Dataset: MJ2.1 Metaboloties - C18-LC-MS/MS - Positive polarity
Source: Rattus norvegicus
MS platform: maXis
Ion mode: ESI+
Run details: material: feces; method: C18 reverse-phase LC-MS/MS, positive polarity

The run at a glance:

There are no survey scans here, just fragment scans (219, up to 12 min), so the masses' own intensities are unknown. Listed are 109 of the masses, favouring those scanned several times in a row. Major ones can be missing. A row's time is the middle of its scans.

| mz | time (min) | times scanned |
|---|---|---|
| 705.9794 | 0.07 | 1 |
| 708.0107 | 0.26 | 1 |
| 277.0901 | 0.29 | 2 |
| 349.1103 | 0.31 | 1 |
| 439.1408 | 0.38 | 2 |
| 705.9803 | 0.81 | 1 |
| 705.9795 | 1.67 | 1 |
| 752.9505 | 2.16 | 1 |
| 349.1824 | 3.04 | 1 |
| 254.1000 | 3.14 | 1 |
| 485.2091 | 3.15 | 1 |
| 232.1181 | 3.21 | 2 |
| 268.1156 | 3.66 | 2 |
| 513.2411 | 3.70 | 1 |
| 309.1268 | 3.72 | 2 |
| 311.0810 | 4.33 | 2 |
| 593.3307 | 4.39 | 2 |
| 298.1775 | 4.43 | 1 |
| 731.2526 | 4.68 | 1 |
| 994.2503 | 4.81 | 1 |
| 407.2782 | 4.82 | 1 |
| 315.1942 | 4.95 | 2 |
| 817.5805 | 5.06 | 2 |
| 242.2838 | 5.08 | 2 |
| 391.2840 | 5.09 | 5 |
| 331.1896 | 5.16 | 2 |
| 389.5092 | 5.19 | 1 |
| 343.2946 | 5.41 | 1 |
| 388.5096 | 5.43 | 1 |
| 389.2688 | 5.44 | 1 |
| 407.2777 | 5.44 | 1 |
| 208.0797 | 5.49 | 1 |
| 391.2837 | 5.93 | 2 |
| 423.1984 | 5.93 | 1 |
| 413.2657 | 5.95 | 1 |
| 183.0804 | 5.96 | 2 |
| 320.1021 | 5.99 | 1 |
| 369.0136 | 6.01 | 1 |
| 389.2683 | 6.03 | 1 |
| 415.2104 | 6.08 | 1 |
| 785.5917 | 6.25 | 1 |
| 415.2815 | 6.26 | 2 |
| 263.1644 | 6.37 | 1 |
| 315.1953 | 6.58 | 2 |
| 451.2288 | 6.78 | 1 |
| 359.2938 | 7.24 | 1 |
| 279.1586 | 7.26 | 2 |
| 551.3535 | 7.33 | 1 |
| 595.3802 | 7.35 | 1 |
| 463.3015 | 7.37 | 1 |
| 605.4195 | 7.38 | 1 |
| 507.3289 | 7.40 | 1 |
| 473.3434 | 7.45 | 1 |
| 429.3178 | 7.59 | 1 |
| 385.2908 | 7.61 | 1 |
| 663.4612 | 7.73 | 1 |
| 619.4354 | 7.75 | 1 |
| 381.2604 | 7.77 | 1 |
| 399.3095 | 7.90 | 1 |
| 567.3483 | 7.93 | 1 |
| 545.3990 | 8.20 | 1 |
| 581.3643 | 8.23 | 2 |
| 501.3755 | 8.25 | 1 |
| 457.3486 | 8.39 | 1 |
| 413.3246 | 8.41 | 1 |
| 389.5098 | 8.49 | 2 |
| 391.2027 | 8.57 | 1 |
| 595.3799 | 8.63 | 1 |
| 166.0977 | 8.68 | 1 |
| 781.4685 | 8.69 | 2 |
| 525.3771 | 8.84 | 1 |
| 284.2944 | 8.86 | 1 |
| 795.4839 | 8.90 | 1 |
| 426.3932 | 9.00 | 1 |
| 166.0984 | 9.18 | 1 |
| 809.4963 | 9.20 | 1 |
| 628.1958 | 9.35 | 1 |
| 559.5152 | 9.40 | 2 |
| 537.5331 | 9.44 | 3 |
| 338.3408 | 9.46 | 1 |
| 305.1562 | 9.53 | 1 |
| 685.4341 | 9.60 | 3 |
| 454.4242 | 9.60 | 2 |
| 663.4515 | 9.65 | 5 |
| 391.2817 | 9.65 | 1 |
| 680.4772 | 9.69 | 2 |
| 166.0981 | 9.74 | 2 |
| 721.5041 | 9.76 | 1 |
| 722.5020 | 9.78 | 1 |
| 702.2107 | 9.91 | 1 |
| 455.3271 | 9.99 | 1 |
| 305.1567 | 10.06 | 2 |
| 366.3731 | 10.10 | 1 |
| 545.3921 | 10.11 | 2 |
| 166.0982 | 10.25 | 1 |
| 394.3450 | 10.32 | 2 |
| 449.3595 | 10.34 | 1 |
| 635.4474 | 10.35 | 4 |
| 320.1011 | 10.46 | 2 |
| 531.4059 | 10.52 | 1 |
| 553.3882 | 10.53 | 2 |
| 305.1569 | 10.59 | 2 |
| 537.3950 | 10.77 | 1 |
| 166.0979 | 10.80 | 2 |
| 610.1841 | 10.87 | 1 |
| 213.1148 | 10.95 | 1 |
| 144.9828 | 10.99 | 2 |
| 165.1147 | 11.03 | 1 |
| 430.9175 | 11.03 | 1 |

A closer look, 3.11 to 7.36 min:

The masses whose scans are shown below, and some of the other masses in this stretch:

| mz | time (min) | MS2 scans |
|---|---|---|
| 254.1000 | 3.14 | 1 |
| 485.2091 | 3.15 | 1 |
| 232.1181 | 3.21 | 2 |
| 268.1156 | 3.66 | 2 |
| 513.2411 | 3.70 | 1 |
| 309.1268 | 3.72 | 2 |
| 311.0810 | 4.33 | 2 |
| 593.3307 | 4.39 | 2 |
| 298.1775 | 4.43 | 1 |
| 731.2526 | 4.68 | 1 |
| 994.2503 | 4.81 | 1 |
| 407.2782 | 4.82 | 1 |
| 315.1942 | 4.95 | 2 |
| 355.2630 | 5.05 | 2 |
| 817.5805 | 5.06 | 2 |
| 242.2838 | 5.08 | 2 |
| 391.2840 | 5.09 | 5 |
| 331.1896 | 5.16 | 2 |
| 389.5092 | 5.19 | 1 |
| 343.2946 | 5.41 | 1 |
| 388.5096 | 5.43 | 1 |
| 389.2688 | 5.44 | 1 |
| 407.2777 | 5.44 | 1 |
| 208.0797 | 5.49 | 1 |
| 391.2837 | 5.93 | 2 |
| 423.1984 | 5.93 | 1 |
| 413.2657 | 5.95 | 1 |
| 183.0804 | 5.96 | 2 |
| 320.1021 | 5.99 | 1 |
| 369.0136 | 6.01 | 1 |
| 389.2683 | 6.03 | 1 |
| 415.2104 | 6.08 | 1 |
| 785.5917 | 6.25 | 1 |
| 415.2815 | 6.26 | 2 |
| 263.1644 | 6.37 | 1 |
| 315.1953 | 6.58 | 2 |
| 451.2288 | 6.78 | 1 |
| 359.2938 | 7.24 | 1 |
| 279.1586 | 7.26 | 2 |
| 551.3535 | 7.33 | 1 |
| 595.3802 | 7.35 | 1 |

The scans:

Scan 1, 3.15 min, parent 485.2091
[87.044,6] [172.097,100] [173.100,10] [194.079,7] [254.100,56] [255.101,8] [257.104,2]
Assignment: Best ion formula, uncertain: C20H34N2NaO10+. Likely class: Carboxylic acids and derivatives.
Peaks: m/z 87.044 C4H7O2+ | m/z 172.097 C8H14NO3+ | m/z 194.079 C8H13NNaO3+ | m/z 254.100 C10H17NNaO5+

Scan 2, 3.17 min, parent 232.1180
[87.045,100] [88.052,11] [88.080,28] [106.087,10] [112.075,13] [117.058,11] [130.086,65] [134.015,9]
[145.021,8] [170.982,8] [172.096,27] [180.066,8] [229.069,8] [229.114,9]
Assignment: Best ion formula, uncertain: C10H18NO5+.
Possible structures for C10H17NO5 [M+H]+ (probability): 2-[acetyl(2-acetyloxyethyl)amino]ethyl acetate, CC(=O)OCCN(CCOC(C)=O)C(C)=O 40% | other 60%
Peaks: m/z 87.045 C4H7O2+ | m/z 106.087 C4H12NO2+ | m/z 112.075 C6H10NO+ | m/z 130.086 C6H12NO2+ | m/z 180.066 C9H10NO3+

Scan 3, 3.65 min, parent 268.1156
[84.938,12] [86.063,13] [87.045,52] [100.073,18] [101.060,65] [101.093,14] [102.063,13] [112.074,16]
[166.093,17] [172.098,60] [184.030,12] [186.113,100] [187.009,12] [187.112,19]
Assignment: Composition C11H19NNaO5+; not identified further. This ion alone may not settle the call.

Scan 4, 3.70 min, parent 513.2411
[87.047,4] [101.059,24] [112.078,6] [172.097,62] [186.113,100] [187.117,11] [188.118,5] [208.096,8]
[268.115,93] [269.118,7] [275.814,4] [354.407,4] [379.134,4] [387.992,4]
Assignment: Best ion formula, uncertain: C22H38N2NaO10+.
Peaks: m/z 101.059 C5H9O2+ | m/z 172.097 C8H14NO3+ | m/z 186.113 C9H16NO3+ | m/z 208.096 C11H14NO3+ | m/z 268.115 C11H19NNaO5+

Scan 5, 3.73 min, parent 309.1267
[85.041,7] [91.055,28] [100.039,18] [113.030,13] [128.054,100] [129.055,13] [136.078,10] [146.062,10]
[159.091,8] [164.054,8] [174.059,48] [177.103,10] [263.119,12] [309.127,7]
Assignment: Likely benzylpenilloic acid, CC1(C)SC(CNC(=O)Cc2ccccc2)NC1C(=O)O (C15H20N2O3S, [M+H]+). Likely class: Carboxylic acids and derivatives.
Possible structures for C15H20N2O3S [M+H]+ (probability): benzylpenilloic acid, CC1(C)SC(CNC(=O)Cc2ccccc2)NC1C(=O)O 75% | other 25%
Peaks: m/z 100.039 C4H6NO2+ | m/z 128.054 C6H10NS+ | m/z 146.062 C6H12NOS+ | m/z 159.091 C10H11N2+ | m/z 174.059 C7H12NO2S+ (piece *CC1NC(C(=O)O)C(C)(C)S1) | m/z 309.127 C15H21N2O3S+ (precursor)

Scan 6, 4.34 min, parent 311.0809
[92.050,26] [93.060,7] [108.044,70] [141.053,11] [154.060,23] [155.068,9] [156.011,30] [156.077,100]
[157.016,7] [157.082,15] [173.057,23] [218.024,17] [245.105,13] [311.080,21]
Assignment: Likely Sulfadimethoxine, COc1cc(NS(=O)(=O)c2ccc(N)cc2)nc(OC)n1 (C12H14N4O4S, [M+H]+). Likely class: Benzene and substituted derivatives.
Possible structures for C12H14N4O4S [M+H]+ (probability): Sulfadimethoxine, COc1cc(NS(=O)(=O)c2ccc(N)cc2)nc(OC)n1 77% | sulphamoprine, COc1cc(OC)nc(NS(=O)(=O)c2ccc(N)cc2)n1 9% | Sulfadoxine, COc1ncnc(NS(=O)(=O)c2ccc(N)cc2)c1OC 5% | other 9%
Peaks: m/z 92.050 C6H6N+ (piece *c1ccc(N)cc1) | m/z 108.044 C6H6NO+ | m/z 141.053 C5H7N3O2+• | m/z 154.060 C6H8N3O2+ (piece *Nc1cc(OC)nc(OC)n1) | m/z 156.011 C6H6NO2S+ (piece *S(=O)(=O)c1ccc(N)cc1) | m/z 156.077 C6H10N3O2+ (piece *Nc1cc(OC)nc(OC)n1) | m/z 311.080 C12H15N4O4S+ (precursor)

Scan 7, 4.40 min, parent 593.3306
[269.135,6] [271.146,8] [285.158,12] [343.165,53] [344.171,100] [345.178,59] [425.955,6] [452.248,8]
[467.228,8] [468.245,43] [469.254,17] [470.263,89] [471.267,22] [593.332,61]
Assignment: C33H45N4O6+; most likely C33H44N4O6 as [M+H]+. No structure assigned. Likely class: Tetrapyrroles and derivatives. This scan alone may not settle the call.
Possible structures for C33H44N4O6 [M+H]+ (probability): CCC1=C(C)C(=O)NC1CC1=NC(=Cc2[nH]c(CC3NC(=O)C(CC)C3C)c(C)c2CCC(=O)O)C(CCC(=O)O)=C1C (in silico) 10% | CCC=C(C)C(Cc1[nH]c(C=C2N=C(CC3NC(=O)C(C)=C3CC)C(C)=C2CCC(=O)O)c(CCC(=O)O)c1C)NC=O 3% | other 87%
Peaks: m/z 285.158 C14H23NO5+• | m/z 343.165 C19H23N2O4+ | m/z 344.171 C19H24N2O4+• | m/z 345.178 C14H25N4O6+ | m/z 467.228 C25H31N4O5+ | m/z 470.263 C26H36N3O5+ | m/z 593.332 C33H45N4O6+ (precursor)

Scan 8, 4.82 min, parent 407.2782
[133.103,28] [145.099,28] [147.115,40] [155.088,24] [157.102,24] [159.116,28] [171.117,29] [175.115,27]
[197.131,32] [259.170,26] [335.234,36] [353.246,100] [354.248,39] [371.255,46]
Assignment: Composition C24H39O5+; not identified further.

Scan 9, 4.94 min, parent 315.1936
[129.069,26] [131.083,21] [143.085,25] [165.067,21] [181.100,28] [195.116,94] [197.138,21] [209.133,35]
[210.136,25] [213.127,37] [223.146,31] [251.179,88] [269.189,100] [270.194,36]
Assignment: Best ion formula, uncertain: C20H27O3+. This scan alone may not settle the call.
Peaks: m/z 129.069 C10H9+ | m/z 143.085 C11H11+ | m/z 195.116 C15H15+ | m/z 209.133 C16H17+ | m/z 213.127 C15H17O+ | m/z 251.179 C19H23+ | m/z 269.189 C19H25O+

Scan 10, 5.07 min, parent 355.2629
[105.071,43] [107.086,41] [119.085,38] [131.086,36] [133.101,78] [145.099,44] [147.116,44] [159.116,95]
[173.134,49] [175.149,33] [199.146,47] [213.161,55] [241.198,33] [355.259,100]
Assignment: Small ions: 147.116 C11H15+, 133.101 C10H13+, 131.086 C10H11+, 119.085 C9H11+, 105.071 C8H9+.

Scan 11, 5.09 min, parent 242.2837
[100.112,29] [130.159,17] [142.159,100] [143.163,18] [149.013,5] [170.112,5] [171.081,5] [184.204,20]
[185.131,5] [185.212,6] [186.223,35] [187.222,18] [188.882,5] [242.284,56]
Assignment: Tentatively Tetrabutylammonium, CCCC[N+](CCCC)(CCCC)CCCC (C16H36N, [M]+). Likely class: Organonitrogen compounds. This scan alone may not settle the call.
Possible structures (probability): Tetrabutylammonium, CCCC[N+](CCCC)(CCCC)CCCC as [M]+ 54% | Hexadecylamine, CCCCCCCCCCCCCCCCN as [M+H]+ 4% | other 42%
Peaks: m/z 100.112 C6H14N+ | m/z 130.159 C8H20N+ | m/z 142.159 C9H20N+ | m/z 242.284 C16H36N+ (precursor)

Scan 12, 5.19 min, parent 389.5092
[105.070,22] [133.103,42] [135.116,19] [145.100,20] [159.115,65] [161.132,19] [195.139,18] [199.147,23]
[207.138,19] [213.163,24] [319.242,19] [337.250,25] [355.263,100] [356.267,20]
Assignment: Small ions: 161.132 C12H17+, 135.116 C10H15+, 105.070 C8H9+.

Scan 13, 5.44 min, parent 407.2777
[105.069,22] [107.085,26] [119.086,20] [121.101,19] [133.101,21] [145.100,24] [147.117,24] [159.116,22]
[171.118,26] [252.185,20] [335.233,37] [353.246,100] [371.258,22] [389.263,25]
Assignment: Composition C24H39O5+; not identified further.

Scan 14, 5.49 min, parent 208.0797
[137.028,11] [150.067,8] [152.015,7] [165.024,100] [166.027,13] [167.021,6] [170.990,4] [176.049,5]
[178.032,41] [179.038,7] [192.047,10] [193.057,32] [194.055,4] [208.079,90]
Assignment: C11H14NOS+; most likely C11H13NOS as [M+H]+. No structure assigned. This scan alone may not settle the call.
Peaks: m/z 165.024 C8H7NOS+• | m/z 178.032 C9H8NOS+ | m/z 192.047 C10H10NOS+ | m/z 208.079 C11H14NOS+ (precursor)

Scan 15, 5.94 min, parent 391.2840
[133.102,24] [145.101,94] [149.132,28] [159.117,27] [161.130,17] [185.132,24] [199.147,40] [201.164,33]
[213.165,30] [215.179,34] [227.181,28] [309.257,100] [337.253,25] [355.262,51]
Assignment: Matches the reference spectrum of 12-Ketolithocholic acid. Formula C24H38O4, ion [M+H]+, structure CC(CCC(=O)O)C1CCC2C3CCC4CC(O)CCC4(C)C3CC(=O)C12C.
Peaks: m/z 133.102 C10H13+ | m/z 145.101 C11H13+ | m/z 149.132 C11H17+ | m/z 159.117 C12H15+ | m/z 185.132 C14H17+ | m/z 201.164 C15H21+ | m/z 215.179 C16H23+ | m/z 309.257 C23H33+ | m/z 337.253 C24H33O+ | m/z 355.262 C24H35O2+

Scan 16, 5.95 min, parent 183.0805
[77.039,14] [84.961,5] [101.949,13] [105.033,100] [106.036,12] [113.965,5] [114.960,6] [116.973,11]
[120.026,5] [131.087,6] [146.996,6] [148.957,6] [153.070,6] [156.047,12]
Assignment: Tentatively Benzophenone, O=C(c1ccccc1)c1ccccc1 (C13H10O, [M+H]+).
Possible structures for C13H10O [M+H]+ (probability): Benzophenone, O=C(c1ccccc1)c1ccccc1 58% | Carlina oxide, C(#Cc1ccco1)Cc1ccccc1 4% | 2-[(6E)-nona-6,8-dien-2,4-diynyl]furan, C=CC=CC#CC#CCc1ccco1 4% | other 34%
Peaks: m/z 77.039 C6H5+ | m/z 105.033 C7H5O+ | m/z 153.070 C12H9+

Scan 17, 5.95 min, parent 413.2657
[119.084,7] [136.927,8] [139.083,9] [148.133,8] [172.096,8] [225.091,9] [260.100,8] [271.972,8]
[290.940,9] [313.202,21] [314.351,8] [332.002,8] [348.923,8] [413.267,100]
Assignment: Comes out with scan 15, and together they fit one molecule, C24H38O4, as [M+H]+ there and [M+Na]+ here. That would make the ion C24H38NaO4+.

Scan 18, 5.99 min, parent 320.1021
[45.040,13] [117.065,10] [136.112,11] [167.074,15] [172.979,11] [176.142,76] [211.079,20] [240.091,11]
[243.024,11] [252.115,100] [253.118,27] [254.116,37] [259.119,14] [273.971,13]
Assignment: Composition C15H20ClNNaO3+; not identified further. This scan alone may not settle the call.

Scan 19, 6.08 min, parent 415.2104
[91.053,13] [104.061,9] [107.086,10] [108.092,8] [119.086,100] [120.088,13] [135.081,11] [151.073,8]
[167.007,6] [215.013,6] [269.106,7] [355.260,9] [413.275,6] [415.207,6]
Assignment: Best ion formula, uncertain: C22H32NaO6+.
Peaks: m/z 107.086 C8H11+ | m/z 119.086 C9H11+ | m/z 135.081 C9H11O+ | m/z 151.073 C7H12NaO2+ | m/z 415.207 C22H32NaO6+ (precursor)

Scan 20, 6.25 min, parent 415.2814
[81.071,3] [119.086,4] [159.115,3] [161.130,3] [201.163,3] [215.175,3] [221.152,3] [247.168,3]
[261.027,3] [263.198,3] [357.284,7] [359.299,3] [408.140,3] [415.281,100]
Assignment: Best ion formula, uncertain: C24H40NaO4+.

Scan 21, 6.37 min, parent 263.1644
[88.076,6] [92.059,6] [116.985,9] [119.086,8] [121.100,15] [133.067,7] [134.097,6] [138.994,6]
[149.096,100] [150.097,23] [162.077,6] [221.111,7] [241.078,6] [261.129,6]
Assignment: Best ion formula, uncertain: C16H23O3+.
Peaks: m/z 119.086 C9H11+ | m/z 149.096 C10H13O+

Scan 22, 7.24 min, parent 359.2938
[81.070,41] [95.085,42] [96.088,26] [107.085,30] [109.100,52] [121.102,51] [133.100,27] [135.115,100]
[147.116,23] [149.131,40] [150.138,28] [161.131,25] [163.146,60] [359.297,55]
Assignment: Small ions: 147.116 C11H15+, 107.085 C8H11+, 95.085 C7H11+, 81.070 C6H9+.

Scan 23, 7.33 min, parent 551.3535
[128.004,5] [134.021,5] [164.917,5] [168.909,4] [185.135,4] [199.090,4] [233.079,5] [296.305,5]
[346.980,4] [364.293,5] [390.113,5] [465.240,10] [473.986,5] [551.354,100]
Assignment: Best ion formula, uncertain: C29H52NaO8+. This ion alone may not settle the call.

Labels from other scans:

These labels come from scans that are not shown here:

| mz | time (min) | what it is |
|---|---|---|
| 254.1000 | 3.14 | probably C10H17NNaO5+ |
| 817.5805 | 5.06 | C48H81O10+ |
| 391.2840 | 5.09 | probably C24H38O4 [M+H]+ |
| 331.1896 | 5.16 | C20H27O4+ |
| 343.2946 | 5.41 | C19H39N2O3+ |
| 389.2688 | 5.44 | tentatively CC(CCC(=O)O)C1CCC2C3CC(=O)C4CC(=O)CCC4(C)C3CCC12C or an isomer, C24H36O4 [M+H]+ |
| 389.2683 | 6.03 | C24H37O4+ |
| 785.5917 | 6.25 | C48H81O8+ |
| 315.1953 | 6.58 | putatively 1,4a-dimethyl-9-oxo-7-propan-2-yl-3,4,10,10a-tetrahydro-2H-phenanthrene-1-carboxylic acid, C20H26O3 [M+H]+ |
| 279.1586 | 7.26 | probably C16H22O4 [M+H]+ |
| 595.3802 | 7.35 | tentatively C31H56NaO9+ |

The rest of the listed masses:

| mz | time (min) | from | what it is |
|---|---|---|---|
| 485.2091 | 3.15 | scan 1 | tentatively C20H34N2NaO10+ |
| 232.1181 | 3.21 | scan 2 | tentatively C10H18NO5+ |
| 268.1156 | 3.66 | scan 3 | probably C11H19NNaO5+ |
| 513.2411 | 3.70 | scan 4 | tentatively C22H38N2NaO10+ |
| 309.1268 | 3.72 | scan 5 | likely benzylpenilloic acid, C15H20N2O3S [M+H]+ |
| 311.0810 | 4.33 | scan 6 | likely Sulfadimethoxine, C12H14N4O4S [M+H]+, often an added standard |
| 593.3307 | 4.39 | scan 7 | probably C33H44N4O6 [M+H]+ |
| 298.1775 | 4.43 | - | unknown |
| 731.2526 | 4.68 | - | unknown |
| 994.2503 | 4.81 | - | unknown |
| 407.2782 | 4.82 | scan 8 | probably C24H39O5+ |
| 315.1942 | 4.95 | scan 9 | tentatively C20H27O3+ |
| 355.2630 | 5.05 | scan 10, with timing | probably [M+H-2H2O]+ of the molecule that gives 391.2840 (C24H38O4) |
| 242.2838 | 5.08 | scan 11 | tentatively Tetrabutylammonium, C16H36N [M]+, usually a lab contaminant |
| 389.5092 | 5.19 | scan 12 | unknown |
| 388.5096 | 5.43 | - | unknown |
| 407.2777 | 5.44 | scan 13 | probably C24H39O5+ |
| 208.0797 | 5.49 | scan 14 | probably C11H13NOS [M+H]+ |
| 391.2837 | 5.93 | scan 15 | putatively 12-Ketolithocholic acid, C24H38O4 [M+H]+ |
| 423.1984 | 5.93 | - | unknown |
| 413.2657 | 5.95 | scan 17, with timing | probably [M+Na]+ of the molecule that gives 391.2837 (putatively 12-Ketolithocholic acid) |
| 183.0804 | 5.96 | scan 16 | tentatively Benzophenone, C13H10O [M+H]+, usually a lab contaminant |
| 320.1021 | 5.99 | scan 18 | probably C15H20ClNNaO3+ |
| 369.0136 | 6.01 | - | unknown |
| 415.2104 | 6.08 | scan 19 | tentatively C22H32NaO6+ |
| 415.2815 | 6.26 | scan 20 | tentatively C24H40NaO4+ |
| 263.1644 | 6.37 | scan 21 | tentatively C16H23O3+ |
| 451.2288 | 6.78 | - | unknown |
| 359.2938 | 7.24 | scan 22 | unknown |
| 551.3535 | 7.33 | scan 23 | tentatively C29H52NaO8+ |

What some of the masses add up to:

- At 5.09 min, 2 masses probably come from one molecule, C24H38O4: 391.2840 [M+H]+ and 355.2630 [M+H-2H2O]+.
- At 5.93 min, 2 masses probably come from one molecule, putatively 12-Ketolithocholic acid (C24H38O4): 391.2837 [M+H]+ and 413.2657 [M+Na]+.